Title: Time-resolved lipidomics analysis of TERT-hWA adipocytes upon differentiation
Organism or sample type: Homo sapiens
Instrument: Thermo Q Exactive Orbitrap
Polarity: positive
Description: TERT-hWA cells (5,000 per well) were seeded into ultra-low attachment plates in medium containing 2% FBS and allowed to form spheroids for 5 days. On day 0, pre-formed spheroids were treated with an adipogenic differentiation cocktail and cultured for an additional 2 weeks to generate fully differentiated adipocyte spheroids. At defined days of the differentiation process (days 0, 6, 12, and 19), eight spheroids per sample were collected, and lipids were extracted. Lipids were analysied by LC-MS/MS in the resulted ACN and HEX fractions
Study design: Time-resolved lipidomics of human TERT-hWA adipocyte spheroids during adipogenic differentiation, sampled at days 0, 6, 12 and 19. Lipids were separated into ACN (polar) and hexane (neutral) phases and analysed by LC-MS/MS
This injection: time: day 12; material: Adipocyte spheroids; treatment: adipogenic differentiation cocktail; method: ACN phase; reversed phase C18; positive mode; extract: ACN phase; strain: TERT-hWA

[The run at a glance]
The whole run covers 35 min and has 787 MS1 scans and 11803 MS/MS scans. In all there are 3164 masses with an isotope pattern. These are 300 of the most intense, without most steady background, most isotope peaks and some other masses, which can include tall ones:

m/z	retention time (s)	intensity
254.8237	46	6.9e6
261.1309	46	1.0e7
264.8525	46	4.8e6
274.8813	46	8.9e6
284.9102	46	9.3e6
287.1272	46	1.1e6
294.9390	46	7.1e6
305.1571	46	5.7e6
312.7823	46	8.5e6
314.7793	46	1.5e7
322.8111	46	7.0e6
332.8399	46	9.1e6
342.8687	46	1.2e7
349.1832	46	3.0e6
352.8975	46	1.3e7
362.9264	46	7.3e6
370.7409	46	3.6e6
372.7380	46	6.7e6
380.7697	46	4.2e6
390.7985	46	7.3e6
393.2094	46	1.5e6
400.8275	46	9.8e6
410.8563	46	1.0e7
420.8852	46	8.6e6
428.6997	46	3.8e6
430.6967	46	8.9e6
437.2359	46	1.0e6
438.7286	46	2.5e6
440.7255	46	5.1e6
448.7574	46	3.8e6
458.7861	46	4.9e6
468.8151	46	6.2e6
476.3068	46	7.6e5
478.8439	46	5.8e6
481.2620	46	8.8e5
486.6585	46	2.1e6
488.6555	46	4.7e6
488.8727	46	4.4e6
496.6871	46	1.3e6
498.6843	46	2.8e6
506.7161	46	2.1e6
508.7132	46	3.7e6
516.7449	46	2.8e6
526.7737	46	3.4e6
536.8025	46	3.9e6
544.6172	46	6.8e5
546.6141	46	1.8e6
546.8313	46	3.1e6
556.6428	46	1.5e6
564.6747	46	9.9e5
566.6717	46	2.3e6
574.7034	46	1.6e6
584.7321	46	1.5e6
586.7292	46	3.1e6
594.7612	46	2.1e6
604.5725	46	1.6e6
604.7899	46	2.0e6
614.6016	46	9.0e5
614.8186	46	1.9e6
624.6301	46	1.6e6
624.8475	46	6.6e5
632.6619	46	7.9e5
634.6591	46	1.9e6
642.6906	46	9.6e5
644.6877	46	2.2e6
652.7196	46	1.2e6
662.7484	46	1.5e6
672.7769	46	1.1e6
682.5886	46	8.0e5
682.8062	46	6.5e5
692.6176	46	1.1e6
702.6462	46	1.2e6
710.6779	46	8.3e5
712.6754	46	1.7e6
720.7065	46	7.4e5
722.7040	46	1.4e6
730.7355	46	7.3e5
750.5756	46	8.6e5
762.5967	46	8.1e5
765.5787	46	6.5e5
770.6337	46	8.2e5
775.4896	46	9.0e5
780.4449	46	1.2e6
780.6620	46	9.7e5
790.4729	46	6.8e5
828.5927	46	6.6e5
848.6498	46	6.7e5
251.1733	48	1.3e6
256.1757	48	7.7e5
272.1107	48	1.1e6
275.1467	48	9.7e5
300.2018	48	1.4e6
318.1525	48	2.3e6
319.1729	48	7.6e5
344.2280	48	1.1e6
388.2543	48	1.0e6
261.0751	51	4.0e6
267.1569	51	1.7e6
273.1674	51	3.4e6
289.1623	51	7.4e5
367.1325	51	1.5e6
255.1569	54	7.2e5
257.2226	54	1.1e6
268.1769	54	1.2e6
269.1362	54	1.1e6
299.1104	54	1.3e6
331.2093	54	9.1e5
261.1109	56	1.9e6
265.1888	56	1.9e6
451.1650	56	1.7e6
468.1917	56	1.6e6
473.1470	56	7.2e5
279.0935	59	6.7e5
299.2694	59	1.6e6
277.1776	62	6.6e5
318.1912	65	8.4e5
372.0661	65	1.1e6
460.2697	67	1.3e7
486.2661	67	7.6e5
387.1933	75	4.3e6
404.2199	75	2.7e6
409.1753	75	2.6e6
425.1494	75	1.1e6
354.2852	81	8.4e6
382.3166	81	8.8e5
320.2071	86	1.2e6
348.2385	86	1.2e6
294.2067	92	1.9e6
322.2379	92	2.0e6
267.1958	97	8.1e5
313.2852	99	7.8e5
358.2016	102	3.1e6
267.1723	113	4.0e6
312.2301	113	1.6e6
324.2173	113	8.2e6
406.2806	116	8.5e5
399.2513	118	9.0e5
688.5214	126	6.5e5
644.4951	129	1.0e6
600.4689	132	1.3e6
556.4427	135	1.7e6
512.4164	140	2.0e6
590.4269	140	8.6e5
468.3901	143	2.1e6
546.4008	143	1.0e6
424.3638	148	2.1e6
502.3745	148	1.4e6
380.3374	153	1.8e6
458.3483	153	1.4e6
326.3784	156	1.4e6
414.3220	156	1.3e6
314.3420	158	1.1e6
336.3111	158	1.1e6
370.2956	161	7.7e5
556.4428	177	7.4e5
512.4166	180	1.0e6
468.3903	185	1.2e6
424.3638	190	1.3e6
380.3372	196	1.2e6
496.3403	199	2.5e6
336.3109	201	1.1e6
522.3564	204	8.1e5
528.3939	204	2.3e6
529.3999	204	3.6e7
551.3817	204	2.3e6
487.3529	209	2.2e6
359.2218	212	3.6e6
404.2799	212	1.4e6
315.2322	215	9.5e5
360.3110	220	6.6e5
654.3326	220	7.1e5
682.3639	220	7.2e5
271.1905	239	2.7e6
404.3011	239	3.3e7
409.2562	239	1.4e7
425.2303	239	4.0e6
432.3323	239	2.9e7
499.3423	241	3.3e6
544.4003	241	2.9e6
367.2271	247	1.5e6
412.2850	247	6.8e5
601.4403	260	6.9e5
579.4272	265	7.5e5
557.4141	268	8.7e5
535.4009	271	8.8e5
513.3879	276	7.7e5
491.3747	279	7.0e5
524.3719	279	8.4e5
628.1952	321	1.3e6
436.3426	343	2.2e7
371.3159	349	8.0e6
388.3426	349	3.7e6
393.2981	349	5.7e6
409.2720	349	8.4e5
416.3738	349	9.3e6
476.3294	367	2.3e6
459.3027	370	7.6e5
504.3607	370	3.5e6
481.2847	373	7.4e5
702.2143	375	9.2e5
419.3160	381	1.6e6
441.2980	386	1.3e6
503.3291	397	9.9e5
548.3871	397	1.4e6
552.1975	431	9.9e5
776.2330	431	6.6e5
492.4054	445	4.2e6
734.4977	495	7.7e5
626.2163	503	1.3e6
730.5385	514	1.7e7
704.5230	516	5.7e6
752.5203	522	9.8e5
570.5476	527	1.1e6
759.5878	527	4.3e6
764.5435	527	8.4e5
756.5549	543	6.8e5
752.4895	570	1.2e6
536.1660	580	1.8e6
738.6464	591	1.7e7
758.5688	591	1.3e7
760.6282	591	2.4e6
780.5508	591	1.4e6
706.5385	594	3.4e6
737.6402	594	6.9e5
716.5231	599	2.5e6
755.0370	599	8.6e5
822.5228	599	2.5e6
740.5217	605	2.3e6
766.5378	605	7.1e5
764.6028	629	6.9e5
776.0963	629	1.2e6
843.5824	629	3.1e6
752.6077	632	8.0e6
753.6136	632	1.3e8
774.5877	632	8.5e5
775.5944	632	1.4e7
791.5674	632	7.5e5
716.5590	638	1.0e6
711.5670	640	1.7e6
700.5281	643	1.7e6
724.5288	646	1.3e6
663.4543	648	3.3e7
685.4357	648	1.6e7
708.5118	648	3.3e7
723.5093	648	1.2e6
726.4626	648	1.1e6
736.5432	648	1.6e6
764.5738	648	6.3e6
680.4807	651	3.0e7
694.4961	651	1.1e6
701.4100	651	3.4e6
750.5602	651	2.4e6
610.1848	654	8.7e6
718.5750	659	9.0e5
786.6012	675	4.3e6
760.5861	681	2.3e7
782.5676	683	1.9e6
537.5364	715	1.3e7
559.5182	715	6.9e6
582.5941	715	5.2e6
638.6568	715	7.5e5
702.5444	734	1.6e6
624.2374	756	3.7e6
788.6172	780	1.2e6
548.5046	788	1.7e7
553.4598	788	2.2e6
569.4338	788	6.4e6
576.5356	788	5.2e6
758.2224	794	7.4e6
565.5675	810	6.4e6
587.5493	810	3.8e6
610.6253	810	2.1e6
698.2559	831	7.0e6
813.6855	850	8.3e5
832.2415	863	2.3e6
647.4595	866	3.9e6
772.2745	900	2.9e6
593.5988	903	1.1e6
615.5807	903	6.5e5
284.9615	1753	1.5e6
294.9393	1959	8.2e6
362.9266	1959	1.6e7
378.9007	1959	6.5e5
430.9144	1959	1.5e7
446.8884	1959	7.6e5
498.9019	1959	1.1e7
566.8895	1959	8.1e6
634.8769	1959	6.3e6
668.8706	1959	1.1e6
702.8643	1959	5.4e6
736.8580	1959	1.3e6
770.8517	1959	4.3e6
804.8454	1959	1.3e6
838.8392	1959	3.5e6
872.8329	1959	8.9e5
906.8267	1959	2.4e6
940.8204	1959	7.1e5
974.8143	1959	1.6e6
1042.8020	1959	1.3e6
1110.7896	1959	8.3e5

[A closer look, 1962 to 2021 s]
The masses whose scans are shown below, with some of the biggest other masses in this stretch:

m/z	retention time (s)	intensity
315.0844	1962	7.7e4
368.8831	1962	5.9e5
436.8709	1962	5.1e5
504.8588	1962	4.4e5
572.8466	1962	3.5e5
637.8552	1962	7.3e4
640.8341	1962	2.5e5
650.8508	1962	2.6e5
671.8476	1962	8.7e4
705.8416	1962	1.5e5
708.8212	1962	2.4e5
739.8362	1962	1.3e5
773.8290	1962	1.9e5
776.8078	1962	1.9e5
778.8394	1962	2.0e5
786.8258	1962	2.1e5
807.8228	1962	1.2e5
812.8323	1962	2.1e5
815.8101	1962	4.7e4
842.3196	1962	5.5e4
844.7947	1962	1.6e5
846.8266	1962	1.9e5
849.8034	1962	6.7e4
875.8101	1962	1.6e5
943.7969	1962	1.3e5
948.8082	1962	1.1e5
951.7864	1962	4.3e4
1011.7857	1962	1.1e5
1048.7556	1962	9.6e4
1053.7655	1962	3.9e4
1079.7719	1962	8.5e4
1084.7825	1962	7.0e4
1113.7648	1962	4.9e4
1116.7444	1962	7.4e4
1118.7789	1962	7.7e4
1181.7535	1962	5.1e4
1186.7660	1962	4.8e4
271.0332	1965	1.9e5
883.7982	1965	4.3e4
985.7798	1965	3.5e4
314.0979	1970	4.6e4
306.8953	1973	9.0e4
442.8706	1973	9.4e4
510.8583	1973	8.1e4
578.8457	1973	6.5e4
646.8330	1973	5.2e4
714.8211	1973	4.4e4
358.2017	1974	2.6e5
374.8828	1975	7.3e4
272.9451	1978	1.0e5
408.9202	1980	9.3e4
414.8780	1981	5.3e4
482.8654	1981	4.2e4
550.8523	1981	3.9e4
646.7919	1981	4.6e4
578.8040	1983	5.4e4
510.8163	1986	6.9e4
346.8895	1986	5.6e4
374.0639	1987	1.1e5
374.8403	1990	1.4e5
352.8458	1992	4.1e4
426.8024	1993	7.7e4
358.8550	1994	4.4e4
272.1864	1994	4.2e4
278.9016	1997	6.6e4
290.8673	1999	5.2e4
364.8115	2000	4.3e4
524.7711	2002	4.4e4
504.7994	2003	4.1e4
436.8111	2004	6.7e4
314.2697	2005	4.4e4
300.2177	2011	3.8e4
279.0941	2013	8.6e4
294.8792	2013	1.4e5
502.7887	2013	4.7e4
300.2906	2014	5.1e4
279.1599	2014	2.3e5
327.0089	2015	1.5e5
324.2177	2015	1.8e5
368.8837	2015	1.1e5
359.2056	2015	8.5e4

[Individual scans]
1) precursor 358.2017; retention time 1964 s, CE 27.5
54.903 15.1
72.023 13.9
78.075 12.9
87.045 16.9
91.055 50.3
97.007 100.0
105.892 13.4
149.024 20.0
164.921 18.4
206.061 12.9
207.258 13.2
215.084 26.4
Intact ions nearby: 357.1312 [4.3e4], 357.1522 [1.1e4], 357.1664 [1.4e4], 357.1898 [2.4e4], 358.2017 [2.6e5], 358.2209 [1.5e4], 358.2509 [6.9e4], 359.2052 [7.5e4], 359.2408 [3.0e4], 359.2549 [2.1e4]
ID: Ion formula probably C21H28NO4+. This scan alone may not settle the call. Some main peaks are unassigned, so the spectrum may be mixed.

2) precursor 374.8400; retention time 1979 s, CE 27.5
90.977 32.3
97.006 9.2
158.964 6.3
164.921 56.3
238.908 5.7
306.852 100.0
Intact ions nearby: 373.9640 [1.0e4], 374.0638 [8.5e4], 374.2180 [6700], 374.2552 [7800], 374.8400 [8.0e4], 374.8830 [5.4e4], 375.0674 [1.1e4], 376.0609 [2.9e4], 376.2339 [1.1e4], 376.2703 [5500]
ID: Reads as inorganic or metal-containing ion.

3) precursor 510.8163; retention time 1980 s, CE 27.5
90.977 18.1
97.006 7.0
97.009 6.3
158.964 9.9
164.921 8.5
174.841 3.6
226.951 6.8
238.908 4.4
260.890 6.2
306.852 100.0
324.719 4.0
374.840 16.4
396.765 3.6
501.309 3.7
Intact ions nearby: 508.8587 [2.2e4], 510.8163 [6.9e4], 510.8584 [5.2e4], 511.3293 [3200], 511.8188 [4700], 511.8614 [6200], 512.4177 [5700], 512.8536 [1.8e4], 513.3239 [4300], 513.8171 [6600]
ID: Reads as inorganic or metal-containing ion.

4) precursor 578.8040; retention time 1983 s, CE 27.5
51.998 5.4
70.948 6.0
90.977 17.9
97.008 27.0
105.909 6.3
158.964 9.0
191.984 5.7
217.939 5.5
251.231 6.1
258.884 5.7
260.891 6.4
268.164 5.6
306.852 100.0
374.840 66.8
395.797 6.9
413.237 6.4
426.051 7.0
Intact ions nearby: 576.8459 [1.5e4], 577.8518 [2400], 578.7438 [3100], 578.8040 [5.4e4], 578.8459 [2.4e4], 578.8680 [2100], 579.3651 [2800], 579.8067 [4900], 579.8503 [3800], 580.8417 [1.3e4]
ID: Reads as inorganic or metal-containing ion.

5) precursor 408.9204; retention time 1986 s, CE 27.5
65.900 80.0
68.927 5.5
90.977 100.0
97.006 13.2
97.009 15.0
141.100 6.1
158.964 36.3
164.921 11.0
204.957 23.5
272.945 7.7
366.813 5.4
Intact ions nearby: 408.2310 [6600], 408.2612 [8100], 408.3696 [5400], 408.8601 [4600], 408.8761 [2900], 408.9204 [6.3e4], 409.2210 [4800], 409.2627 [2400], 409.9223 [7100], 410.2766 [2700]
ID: Reads as inorganic or metal-containing ion.

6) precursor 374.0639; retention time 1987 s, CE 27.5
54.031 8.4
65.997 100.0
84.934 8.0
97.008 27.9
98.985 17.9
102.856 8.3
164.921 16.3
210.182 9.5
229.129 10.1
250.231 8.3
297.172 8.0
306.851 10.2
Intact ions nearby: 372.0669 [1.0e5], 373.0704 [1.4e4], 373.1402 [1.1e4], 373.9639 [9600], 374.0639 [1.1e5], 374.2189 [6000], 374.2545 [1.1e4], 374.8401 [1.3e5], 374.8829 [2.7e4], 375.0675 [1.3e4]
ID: Reads as inorganic or metal-containing ion. This scan alone may not settle the call.

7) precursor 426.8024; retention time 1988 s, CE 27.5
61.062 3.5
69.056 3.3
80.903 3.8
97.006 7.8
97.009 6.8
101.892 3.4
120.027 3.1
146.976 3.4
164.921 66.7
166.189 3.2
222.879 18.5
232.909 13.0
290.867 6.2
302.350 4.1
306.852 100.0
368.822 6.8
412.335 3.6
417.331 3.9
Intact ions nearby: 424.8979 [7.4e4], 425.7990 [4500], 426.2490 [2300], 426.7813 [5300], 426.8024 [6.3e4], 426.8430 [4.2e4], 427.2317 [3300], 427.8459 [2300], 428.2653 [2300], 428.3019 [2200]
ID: Reads as inorganic or metal-containing ion.

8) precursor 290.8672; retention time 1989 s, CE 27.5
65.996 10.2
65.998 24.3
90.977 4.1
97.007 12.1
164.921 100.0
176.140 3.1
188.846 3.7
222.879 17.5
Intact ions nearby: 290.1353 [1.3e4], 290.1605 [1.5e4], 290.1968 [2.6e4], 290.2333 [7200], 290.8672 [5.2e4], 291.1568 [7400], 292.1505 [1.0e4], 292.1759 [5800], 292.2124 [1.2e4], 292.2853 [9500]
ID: Reads as inorganic or metal-containing ion.

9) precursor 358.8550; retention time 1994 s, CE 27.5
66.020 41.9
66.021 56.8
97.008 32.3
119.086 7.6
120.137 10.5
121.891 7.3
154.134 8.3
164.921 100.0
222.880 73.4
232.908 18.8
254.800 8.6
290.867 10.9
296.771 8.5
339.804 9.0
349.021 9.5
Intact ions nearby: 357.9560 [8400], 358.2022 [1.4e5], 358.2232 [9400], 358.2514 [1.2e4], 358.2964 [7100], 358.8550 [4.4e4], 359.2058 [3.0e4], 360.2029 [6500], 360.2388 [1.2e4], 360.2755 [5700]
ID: Reads as inorganic or metal-containing ion. The spectrum may be mixed.

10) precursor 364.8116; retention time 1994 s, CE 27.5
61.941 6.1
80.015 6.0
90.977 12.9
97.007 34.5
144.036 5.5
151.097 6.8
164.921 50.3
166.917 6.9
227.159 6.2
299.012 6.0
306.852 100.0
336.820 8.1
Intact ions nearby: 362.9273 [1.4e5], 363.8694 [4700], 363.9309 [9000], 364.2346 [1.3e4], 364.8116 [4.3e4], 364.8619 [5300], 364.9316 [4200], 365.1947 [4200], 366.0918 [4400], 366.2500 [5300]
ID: Reads as inorganic or metal-containing ion.

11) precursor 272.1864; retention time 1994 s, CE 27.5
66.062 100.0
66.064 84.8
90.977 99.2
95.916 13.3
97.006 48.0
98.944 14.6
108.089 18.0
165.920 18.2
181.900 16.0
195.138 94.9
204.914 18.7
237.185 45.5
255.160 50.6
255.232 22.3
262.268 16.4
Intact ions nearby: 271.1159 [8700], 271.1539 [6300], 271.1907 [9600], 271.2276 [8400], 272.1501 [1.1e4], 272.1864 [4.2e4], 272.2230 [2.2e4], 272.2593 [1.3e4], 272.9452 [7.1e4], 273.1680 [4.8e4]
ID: Ion formula probably C14H26NO4+. This spectrum alone may not be enough to confirm it. Some main peaks are unassigned, so the spectrum may be mixed. The spectrum may be mixed.

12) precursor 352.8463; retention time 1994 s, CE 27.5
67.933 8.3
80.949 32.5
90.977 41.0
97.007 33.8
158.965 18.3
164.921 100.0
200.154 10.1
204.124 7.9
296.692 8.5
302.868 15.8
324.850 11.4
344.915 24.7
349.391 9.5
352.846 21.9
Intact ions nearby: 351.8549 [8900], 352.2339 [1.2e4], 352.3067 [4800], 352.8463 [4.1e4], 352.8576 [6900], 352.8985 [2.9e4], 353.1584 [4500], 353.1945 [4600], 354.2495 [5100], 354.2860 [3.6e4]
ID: Reads as inorganic or metal-containing ion. The spectrum may be mixed.

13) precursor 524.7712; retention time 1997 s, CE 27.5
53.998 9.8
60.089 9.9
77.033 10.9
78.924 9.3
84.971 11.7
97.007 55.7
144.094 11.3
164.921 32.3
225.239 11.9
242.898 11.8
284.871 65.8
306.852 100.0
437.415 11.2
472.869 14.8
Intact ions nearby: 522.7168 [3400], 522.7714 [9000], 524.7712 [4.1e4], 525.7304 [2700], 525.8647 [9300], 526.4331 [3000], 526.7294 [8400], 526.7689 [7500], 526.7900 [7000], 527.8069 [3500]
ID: Reads as inorganic or metal-containing ion.

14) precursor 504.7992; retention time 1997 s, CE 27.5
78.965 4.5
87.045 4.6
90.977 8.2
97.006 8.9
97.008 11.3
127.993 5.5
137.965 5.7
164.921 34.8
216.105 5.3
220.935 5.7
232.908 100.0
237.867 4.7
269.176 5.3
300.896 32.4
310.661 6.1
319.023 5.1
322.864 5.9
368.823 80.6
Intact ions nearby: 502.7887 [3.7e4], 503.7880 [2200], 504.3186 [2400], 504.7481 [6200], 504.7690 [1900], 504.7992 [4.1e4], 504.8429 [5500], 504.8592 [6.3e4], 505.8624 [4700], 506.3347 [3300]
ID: Reads as inorganic or metal-containing ion. The spectrum may be mixed.

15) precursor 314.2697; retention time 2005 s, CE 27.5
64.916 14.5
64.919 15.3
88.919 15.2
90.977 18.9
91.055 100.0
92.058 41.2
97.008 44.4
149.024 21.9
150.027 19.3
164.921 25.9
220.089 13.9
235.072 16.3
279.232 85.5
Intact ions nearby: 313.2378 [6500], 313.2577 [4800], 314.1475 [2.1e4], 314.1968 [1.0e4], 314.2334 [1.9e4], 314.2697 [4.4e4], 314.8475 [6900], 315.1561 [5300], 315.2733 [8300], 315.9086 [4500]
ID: A weak lead: FA 18:2;O, C18H32O3, [M+NH4]+. Some main peaks are unassigned, so the spectrum may be mixed. The spectrum may be mixed.

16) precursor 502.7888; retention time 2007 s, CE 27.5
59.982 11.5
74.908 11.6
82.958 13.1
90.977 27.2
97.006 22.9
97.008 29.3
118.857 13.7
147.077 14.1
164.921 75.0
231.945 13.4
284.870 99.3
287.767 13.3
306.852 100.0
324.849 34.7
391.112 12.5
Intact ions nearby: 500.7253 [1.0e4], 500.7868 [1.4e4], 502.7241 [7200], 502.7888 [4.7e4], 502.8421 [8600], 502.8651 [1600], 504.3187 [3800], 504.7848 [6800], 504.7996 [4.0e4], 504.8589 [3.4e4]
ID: Reads as inorganic or metal-containing ion.

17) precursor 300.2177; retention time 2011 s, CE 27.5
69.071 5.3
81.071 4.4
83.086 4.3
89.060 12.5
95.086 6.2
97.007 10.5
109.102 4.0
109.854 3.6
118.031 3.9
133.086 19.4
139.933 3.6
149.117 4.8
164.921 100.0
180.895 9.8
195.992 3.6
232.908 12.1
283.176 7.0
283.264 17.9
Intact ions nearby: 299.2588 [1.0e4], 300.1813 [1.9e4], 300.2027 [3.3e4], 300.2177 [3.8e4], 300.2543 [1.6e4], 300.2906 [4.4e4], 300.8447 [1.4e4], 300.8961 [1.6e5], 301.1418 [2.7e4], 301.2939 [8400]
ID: Fragments with one fitting formula: 133.086 C6H13O3+, 95.086 C7H11+, 89.060 C4H9O2+. Formula: undetermined. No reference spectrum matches. The spectrum may be mixed.

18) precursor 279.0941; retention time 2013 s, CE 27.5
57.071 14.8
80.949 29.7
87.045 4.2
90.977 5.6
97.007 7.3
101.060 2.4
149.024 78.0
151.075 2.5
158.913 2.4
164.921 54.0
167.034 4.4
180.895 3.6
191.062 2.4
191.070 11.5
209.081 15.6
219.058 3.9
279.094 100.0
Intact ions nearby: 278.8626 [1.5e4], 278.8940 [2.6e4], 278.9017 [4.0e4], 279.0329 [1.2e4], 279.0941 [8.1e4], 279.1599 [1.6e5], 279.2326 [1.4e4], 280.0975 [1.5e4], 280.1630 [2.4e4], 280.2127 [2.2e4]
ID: Ion formula probably C18H16OP+. Some main peaks are unassigned, so the spectrum may be mixed. The spectrum may be mixed.

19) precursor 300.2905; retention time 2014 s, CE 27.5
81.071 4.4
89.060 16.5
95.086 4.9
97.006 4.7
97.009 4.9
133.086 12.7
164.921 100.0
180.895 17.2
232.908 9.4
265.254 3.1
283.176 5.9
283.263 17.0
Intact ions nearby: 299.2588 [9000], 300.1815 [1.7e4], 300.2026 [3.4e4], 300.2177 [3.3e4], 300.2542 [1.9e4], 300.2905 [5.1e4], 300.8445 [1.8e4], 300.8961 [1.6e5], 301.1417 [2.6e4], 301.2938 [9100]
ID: Ion formula probably C18H38NO2+. Some main peaks are unassigned, so the spectrum may be mixed. The spectrum may be mixed.

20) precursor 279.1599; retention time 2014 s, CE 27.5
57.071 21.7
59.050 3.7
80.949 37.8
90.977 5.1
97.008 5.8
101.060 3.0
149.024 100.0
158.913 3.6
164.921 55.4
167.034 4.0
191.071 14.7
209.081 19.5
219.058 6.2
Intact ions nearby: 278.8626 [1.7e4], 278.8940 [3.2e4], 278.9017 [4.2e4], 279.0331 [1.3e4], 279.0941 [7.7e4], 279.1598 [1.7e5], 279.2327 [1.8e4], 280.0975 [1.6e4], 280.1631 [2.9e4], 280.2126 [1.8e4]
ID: Ion formula probably C16H23O4+. Likely class: Benzene and substituted derivatives. This scan alone may not settle the call. The spectrum may be mixed.
Annotated peaks: 209.081 C11H13O4+ (C5H10 lost); 191.071 C11H11O3+ (C5H12O lost); 149.024 C8H5O3+; 57.071 C4H9+
Chance of each structure for C16H22O4 [M+H]+: 0.11 Diisobutyl phthalate, CC(C)COC(=O)c1ccccc1C(=O)OCC(C)C; 0.03 O=C1CCC2(CC1)OOC1(O2)C2CC3CC(C2)CC1C3; 0.86 none of these

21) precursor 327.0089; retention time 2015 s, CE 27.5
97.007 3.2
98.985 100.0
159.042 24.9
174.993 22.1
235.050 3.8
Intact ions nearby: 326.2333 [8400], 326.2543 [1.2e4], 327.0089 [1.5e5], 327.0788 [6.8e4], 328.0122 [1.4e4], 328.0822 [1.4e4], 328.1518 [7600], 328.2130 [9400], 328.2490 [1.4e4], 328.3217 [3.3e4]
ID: Ion formula probably C9H19Cl3O4P+.

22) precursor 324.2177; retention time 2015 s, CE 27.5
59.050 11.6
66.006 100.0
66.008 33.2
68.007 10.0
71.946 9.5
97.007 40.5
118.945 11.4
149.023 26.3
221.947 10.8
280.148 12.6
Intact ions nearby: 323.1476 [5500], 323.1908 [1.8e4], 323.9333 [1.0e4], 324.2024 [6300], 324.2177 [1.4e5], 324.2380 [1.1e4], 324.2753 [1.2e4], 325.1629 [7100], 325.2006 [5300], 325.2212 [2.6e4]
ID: Ion formula probably C18H30NO4+. This scan alone may not settle the call. Some main peaks are unassigned, so the spectrum may be mixed.

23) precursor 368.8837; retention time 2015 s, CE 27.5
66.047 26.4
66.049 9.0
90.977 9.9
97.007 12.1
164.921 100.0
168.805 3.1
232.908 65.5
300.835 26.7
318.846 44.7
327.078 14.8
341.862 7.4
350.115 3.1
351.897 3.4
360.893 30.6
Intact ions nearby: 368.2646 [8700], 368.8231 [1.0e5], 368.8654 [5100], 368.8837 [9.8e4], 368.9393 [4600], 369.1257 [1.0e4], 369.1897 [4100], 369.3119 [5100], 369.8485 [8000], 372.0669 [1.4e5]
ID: Reads as inorganic or metal-containing ion. The spectrum may be mixed.

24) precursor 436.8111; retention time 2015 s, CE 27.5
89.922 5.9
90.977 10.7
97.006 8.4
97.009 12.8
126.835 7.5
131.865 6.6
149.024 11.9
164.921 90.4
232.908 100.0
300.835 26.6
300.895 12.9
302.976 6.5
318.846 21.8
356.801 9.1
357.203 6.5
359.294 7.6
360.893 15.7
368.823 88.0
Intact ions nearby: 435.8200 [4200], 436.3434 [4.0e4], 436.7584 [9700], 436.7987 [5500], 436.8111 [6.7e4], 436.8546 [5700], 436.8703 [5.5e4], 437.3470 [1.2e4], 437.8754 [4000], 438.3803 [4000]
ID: Reads as inorganic or metal-containing ion. The spectrum may be mixed.

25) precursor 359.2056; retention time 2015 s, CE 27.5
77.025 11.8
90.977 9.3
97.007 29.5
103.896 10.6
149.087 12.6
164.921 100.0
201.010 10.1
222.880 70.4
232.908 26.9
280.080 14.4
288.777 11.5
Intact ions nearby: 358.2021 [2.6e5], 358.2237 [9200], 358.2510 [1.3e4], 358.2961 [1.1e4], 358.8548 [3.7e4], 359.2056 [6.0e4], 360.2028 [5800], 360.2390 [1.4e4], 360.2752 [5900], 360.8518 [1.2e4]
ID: Ion formula probably C21H28NO4+. What was isolated is the M+1 isotope of that ion.

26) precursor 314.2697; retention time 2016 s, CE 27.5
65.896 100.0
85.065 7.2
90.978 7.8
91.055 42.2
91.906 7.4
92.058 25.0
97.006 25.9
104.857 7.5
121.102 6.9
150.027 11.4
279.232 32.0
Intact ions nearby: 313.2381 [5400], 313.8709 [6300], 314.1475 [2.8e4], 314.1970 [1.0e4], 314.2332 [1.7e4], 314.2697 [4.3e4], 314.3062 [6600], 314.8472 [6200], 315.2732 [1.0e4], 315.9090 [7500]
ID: Ion formula probably C18H36NO3+. This scan alone may not settle the call. Some main peaks are unassigned, so the spectrum may be mixed. The spectrum may be mixed.

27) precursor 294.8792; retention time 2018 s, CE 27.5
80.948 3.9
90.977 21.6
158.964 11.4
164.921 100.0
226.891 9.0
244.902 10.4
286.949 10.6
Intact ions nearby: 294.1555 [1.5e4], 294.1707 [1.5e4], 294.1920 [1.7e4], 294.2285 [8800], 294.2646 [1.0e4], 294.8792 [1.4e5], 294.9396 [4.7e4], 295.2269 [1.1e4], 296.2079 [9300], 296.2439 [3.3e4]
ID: Reads as inorganic or metal-containing ion.

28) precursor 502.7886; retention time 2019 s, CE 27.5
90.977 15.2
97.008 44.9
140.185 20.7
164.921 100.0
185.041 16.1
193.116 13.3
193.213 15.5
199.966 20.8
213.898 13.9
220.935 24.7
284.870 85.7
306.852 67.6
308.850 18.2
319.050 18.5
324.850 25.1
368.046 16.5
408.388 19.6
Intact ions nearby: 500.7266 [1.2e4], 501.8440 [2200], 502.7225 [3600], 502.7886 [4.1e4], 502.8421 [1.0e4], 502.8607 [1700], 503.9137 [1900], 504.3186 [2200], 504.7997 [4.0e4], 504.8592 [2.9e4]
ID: Reads as inorganic or metal-containing ion.

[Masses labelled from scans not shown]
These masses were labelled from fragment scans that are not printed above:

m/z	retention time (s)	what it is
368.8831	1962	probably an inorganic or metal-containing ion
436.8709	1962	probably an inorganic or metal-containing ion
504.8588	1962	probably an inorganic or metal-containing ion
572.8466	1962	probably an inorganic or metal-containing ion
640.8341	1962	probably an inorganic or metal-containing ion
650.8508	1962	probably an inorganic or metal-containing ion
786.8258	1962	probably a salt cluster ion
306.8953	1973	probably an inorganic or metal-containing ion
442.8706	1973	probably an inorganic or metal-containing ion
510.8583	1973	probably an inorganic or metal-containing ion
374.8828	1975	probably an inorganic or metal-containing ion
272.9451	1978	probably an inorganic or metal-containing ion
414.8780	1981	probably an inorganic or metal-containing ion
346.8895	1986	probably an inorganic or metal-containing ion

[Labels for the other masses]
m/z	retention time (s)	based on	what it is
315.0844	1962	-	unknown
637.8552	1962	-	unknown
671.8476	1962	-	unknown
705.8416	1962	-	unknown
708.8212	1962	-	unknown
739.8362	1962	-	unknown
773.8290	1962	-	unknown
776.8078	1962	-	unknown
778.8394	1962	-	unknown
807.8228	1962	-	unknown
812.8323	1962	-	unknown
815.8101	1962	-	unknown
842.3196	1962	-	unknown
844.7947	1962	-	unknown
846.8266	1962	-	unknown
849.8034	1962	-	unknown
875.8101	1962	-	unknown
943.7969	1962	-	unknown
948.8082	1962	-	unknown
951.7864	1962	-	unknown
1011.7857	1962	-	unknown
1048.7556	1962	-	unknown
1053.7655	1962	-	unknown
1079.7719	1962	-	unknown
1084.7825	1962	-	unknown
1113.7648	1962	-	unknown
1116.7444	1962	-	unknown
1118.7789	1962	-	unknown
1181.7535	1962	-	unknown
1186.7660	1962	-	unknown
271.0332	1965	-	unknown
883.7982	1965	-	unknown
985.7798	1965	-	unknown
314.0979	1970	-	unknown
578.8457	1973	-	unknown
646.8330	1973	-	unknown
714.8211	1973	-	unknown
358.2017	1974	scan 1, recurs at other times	tentatively C21H28NO4+ (the spectrum may be mixed) (perhaps background, or a peak's tail)
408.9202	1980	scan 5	probably an inorganic or metal-containing ion
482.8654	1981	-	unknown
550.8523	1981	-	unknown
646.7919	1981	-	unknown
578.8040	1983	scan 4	probably an inorganic or metal-containing ion
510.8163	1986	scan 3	probably an inorganic or metal-containing ion
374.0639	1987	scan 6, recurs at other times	probably an inorganic or metal-containing ion (perhaps background, or a peak's tail)
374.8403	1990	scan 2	probably an inorganic or metal-containing ion
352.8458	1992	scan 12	probably an inorganic or metal-containing ion
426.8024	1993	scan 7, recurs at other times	probably an inorganic or metal-containing ion (perhaps background, or a peak's tail)
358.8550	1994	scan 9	probably an inorganic or metal-containing ion
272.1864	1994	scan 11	tentatively C14H26NO4+ (the spectrum may be mixed)
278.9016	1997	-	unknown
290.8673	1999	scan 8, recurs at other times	probably an inorganic or metal-containing ion (perhaps background, or a peak's tail)
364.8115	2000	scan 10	probably an inorganic or metal-containing ion
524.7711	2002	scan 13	probably an inorganic or metal-containing ion
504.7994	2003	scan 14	probably an inorganic or metal-containing ion
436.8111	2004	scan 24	probably an inorganic or metal-containing ion
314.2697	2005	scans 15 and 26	tentatively FA 18:2;O, C18H32O3 [M+NH4]+ (the spectrum may be mixed)
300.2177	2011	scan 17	unknown
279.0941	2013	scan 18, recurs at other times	tentatively C18H16OP+ (the spectrum may be mixed) (perhaps background, or a peak's tail)
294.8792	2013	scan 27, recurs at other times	probably an inorganic or metal-containing ion (perhaps background, or a peak's tail)
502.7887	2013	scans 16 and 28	probably an inorganic or metal-containing ion
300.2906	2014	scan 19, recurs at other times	tentatively C18H38NO2+ (the spectrum may be mixed) (perhaps background, or a peak's tail)
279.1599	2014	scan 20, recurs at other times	tentatively C16H23O4+ (the spectrum may be mixed) (perhaps background, or a peak's tail)
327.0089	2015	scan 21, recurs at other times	tentatively C9H19Cl3O4P+ (perhaps background, or a peak's tail)
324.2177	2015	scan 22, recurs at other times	tentatively C18H30NO4+ (the spectrum may be mixed) (perhaps background, or a peak's tail)
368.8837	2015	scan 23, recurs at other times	probably an inorganic or metal-containing ion (perhaps background, or a peak's tail)
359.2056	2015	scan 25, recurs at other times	perhaps an isotope peak of C21H28NO4+ (perhaps background, or a peak's tail)